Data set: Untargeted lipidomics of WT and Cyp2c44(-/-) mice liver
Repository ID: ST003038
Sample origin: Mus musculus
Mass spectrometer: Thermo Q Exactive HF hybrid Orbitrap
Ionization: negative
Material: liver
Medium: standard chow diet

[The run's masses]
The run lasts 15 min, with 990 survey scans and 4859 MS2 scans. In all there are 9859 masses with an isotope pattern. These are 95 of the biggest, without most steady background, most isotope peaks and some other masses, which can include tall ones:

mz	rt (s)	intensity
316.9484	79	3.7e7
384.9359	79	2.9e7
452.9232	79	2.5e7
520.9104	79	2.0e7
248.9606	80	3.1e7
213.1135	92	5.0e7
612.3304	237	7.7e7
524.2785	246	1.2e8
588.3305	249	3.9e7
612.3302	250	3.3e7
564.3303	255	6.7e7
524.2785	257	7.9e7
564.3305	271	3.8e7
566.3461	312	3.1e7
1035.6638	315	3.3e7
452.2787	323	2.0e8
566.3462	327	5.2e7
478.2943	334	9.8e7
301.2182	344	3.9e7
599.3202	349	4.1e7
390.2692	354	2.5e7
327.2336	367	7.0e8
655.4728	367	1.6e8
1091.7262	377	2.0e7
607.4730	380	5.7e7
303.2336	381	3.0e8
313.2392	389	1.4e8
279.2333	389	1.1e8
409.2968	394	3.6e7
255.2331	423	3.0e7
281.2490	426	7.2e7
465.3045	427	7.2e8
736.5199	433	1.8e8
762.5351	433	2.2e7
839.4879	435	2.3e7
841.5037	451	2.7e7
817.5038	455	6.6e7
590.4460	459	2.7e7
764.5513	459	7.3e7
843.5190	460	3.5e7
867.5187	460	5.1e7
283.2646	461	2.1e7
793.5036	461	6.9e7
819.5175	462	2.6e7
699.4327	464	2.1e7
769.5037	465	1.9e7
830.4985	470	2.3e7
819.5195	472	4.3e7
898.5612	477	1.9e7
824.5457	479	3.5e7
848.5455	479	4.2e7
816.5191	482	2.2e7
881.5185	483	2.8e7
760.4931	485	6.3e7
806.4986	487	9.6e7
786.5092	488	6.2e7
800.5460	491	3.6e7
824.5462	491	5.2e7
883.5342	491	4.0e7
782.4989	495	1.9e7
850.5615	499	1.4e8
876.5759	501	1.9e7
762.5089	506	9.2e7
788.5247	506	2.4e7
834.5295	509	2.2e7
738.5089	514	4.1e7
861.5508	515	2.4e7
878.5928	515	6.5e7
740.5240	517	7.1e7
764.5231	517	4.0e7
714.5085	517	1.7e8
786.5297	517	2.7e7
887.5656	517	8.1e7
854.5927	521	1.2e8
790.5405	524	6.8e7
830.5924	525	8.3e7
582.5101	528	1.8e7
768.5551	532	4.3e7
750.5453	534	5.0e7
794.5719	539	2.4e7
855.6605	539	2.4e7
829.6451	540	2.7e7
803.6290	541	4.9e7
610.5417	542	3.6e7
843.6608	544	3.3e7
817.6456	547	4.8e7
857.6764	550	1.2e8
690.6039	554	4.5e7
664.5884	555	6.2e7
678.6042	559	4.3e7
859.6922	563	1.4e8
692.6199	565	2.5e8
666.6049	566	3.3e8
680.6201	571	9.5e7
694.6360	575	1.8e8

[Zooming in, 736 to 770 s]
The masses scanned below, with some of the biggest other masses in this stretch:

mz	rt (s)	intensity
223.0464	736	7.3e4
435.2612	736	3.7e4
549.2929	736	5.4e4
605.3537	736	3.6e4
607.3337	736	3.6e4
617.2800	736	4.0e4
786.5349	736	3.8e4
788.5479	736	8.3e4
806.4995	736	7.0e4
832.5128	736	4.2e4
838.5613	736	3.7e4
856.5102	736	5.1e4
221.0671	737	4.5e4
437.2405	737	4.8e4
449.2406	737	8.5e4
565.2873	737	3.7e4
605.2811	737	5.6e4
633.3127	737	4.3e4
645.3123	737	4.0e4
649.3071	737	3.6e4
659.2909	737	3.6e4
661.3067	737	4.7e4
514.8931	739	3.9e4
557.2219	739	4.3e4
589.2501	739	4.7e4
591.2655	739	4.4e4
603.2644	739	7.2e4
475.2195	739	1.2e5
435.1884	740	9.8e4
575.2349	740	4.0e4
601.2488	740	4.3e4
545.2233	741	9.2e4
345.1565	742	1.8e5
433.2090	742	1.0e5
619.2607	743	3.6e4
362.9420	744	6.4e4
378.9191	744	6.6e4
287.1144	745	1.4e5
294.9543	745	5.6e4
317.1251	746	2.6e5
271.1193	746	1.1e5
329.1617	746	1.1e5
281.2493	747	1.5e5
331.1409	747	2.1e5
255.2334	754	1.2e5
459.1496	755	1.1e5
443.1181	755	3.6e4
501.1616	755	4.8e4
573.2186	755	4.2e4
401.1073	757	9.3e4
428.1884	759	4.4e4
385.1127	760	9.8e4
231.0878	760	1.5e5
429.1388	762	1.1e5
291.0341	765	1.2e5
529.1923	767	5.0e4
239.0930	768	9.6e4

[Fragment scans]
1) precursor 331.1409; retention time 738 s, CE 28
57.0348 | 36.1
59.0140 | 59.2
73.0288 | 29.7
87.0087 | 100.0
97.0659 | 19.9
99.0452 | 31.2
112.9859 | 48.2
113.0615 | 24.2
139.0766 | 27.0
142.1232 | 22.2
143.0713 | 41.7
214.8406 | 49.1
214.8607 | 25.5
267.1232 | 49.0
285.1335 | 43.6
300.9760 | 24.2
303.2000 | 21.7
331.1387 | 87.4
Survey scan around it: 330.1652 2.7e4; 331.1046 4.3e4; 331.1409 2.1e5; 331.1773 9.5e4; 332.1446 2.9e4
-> Ion formula C15H23O8-; adduct and structure open.
Peaks: m/z 57.0348 C3H5O- | m/z 59.0140 C2H3O2- | m/z 73.0288 C3H5O2- | m/z 87.0087 C3H3O3- | m/z 97.0659 C6H9O- | m/z 99.0452 C5H7O2- | m/z 113.0615 C6H9O2- | m/z 139.0766 C8H11O2- | m/z 143.0713 C7H11O3- | m/z 267.1232 C14H19O5- loss of CH2O2 + H2O | m/z 331.1387 C15H23O8- (precursor)

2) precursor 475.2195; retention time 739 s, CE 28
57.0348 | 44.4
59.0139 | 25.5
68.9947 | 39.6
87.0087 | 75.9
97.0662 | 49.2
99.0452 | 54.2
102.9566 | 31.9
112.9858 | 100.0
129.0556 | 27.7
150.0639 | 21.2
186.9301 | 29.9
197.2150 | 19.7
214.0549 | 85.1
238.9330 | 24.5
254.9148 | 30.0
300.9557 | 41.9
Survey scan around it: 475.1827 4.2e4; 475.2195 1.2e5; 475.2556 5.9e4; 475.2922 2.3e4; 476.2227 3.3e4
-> Low-mass fragments fit 99.0452 C5H7O2-, 97.0662 C6H9O-, 87.0087 C3H3O3-, 59.0139 C2H3O2-, 57.0348 C3H5O-. The spectrum may be mixed.

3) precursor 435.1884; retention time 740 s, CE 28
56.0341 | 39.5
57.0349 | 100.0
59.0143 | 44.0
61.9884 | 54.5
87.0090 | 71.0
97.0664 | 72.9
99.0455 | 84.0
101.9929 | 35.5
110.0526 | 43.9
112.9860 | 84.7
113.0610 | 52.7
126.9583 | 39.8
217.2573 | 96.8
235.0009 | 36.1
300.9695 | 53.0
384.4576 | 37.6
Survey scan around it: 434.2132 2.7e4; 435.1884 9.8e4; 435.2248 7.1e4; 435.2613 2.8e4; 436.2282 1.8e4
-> Ion formula probably C19H31O11-. This ion alone may not settle the call. Some main peaks are unassigned, so the spectrum may be mixed. The spectrum may be mixed.

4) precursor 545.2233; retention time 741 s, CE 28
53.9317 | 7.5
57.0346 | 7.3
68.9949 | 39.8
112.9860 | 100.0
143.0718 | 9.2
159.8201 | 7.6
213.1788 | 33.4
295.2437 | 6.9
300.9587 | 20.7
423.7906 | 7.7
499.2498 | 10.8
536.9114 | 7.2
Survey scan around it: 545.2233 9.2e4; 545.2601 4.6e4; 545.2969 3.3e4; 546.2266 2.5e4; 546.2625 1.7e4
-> Ion formula probably C23H36F3O11-. This ion alone may not settle the call. The spectrum may be mixed.
Peaks: m/z 57.0346 C3H5O- | m/z 68.9949 CF3- | m/z 112.9860 C2F3O2- | m/z 143.0718 C7H11O3-

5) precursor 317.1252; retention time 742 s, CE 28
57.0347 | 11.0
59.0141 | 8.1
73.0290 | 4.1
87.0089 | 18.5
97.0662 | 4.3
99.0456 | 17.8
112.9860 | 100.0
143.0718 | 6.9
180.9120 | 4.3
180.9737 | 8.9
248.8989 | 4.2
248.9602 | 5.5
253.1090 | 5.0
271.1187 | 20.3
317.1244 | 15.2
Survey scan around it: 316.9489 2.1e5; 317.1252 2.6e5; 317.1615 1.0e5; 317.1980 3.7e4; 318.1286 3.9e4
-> Ion formula C14H21O8-; adduct and structure open. This ion alone may not settle the call. The spectrum may be mixed.

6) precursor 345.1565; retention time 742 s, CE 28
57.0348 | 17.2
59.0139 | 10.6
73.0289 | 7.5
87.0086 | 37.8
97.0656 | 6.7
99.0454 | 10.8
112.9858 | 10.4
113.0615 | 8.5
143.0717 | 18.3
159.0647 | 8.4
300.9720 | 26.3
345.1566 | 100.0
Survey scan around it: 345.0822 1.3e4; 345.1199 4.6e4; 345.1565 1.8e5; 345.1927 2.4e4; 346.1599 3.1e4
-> Probably not a sample metabolite as such: magnesium adduct ion, MgC15H28NO4Cl-.

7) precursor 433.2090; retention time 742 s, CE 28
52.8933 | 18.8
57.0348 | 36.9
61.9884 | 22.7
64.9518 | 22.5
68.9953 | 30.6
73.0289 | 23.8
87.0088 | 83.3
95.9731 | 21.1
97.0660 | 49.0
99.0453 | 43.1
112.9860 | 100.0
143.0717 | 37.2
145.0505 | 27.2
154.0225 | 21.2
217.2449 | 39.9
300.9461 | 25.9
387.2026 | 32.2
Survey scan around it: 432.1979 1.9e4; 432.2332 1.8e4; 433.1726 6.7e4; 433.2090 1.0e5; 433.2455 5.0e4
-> Ion formula C20H33O10-; adduct and structure open. A better scan would help confirm this. The spectrum may be mixed.
Peaks: m/z 57.0348 C3H5O- | m/z 73.0289 C3H5O2- | m/z 87.0088 C3H3O3- | m/z 97.0660 C6H9O- | m/z 99.0453 C5H7O2- | m/z 143.0717 C7H11O3- | m/z 145.0505 C6H9O4- | m/z 387.2026 C19H31O8- loss of CH2O2

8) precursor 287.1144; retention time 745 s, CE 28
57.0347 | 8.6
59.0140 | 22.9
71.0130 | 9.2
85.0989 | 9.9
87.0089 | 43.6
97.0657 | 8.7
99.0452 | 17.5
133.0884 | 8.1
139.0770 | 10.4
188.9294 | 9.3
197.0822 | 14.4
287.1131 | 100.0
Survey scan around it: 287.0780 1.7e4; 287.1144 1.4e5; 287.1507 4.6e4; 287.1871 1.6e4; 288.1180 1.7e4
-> Ion formula probably C13H19O7-.
Peaks: m/z 57.0347 C3H5O- | m/z 59.0140 C2H3O2- | m/z 71.0130 C3H3O2- | m/z 87.0089 C3H3O3- | m/z 97.0657 C6H9O- | m/z 99.0452 C5H7O2- | m/z 139.0770 C8H11O2- | m/z 197.0822 C10H13O4- loss of C3H6O3 | m/z 287.1131 C13H19O7- (precursor)

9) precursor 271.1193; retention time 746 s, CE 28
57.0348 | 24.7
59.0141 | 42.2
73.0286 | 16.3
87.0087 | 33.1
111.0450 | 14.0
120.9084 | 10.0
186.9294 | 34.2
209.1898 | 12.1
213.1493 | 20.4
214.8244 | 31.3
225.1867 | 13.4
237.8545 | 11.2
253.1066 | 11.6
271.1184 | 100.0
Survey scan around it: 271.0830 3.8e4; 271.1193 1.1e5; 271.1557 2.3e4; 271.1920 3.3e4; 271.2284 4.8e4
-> Ion formula probably C13H19O6-. The spectrum may be mixed.

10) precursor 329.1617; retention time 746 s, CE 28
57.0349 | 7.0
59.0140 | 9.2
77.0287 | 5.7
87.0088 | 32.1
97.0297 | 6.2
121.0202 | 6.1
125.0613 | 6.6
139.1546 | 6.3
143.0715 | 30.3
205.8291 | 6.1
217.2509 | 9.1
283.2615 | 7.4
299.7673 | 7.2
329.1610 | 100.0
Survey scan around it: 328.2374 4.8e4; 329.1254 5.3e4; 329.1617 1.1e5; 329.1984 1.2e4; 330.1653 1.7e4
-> Ion formula probably C16H25O7-. A better scan would help confirm this. The spectrum may be mixed.
Peaks: m/z 57.0349 C3H5O- | m/z 59.0140 C2H3O2- | m/z 87.0088 C3H3O3- | m/z 97.0297 C5H5O2- | m/z 125.0613 C7H9O2- | m/z 143.0715 C7H11O3- | m/z 329.1610 C16H25O7- (precursor)

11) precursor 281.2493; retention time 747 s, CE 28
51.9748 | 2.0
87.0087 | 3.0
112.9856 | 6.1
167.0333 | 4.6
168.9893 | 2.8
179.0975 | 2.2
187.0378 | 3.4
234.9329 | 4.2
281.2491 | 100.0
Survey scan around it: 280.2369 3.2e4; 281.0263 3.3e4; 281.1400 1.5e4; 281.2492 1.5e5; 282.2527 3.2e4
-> Ion formula probably C18H33O2-.

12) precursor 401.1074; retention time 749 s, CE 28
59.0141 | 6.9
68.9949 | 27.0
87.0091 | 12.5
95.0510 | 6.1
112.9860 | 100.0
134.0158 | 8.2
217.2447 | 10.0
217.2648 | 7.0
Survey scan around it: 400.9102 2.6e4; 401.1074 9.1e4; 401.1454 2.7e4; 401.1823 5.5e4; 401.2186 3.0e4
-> Ion formula probably C15H20F3O9-. This ion alone may not settle the call. The spectrum may be mixed.
Peaks: m/z 59.0141 C2H3O2- | m/z 68.9949 CF3- | m/z 87.0091 C3H3O3- | m/z 112.9860 C2F3O2-

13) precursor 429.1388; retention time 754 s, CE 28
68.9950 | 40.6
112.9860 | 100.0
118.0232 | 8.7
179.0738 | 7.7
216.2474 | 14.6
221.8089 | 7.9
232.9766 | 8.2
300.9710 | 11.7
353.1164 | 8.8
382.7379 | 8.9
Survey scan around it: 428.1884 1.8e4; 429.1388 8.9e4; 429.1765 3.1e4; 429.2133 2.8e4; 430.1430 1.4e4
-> Ion formula probably C17H24F3O9-. This ion alone may not settle the call.
Peaks: m/z 68.9950 CF3- | m/z 112.9860 C2F3O2-

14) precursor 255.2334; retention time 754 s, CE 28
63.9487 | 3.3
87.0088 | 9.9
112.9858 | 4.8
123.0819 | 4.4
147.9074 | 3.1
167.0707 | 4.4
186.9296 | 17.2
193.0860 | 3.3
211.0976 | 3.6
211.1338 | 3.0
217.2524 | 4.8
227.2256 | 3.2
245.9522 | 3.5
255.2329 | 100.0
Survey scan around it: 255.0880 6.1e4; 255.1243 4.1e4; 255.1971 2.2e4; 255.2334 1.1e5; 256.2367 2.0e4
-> Ion formula probably C16H31O2-. May be an in-source fragment. The spectrum may be mixed.

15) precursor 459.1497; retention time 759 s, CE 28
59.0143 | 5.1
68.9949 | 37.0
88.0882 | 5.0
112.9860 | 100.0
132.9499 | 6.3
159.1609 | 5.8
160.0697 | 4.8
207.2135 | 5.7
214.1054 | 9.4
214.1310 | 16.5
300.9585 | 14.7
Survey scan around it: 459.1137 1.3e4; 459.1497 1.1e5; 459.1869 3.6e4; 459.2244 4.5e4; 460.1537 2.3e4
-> Low-mass fragments fit 88.0882 C3H10N3-, 59.0143 C2H3O2-. The spectrum may be mixed.

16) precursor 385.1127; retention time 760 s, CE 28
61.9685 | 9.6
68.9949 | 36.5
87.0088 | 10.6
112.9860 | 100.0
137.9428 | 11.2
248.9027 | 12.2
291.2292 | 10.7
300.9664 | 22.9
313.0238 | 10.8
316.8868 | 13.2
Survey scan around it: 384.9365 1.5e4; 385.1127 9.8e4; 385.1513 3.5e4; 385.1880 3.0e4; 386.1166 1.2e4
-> Ion formula probably C15H20F3O8-. This ion alone may not settle the call. The spectrum may be mixed.

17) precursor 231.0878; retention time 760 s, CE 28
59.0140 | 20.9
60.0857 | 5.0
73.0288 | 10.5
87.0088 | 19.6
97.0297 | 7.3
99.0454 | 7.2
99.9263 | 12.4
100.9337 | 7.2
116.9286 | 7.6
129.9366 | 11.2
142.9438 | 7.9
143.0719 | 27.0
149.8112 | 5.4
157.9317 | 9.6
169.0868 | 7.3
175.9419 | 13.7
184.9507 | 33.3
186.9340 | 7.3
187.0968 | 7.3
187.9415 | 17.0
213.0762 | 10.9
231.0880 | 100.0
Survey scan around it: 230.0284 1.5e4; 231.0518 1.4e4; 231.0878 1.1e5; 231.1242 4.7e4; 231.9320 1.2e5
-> Ion formula C10H15O6-; adduct and structure open. A better scan would help confirm this.

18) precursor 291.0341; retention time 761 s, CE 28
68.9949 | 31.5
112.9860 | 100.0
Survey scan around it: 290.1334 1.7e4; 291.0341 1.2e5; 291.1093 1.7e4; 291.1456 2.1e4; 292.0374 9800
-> Likely inorganic or metal-containing ion.

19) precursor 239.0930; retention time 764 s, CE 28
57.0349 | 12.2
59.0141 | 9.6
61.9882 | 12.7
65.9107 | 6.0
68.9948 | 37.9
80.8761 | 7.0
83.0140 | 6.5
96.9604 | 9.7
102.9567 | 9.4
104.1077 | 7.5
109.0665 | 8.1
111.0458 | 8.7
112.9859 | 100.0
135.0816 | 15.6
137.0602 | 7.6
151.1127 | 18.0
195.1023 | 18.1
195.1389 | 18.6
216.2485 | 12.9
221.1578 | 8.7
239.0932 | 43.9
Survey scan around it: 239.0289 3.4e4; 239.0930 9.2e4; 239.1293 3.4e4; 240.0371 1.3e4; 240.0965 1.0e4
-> Ion formula C12H15O5-; adduct and structure open. This ion alone may not settle the call. Some main peaks are unassigned, so the spectrum may be mixed. The spectrum may be mixed.

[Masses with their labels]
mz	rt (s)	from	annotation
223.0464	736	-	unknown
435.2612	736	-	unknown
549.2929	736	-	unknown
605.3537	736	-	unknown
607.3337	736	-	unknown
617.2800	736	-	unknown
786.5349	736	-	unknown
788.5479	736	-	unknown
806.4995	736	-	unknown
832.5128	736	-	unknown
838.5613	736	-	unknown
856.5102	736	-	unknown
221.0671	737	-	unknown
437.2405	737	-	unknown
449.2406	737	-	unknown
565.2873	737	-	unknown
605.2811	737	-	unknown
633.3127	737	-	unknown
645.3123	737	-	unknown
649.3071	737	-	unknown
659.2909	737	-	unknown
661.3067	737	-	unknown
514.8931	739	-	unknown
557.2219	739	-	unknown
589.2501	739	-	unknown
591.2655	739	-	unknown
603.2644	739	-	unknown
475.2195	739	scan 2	unknown
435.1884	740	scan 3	tentatively C19H31O11- (the spectrum may be mixed)
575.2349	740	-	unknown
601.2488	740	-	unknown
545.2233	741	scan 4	tentatively C23H36F3O11- (the spectrum may be mixed)
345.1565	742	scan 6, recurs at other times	probably a magnesium adduct ion (perhaps background, or a peak's tail)
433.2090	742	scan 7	probably C20H33O10- (the spectrum may be mixed)
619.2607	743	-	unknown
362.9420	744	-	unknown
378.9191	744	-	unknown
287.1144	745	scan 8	tentatively C13H19O7-
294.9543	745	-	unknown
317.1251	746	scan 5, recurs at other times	probably C14H21O8- (the spectrum may be mixed) (perhaps background, or a peak's tail)
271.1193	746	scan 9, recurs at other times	tentatively C13H19O6- (the spectrum may be mixed) (perhaps background, or a peak's tail)
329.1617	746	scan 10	tentatively C16H25O7- (the spectrum may be mixed)
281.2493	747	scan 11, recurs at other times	tentatively C18H33O2- (perhaps background, or a peak's tail)
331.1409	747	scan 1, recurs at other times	C15H23O8- (perhaps background, or a peak's tail)
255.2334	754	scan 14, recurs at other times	tentatively C16H31O2- (the spectrum may be mixed) (perhaps background, or a peak's tail)
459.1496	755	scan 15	unknown
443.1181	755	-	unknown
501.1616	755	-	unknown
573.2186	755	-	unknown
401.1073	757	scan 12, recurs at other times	tentatively C15H20F3O9- (the spectrum may be mixed) (perhaps background, or a peak's tail)
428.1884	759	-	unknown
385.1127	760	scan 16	tentatively C15H20F3O8- (the spectrum may be mixed)
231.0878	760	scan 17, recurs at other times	probably C10H15O6- (perhaps background, or a peak's tail)
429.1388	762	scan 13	tentatively C17H24F3O9-
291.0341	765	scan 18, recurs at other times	probably an inorganic or metal-containing ion (perhaps background, or a peak's tail)
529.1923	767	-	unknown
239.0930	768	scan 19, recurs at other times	probably C12H15O5- (the spectrum may be mixed) (perhaps background, or a peak's tail)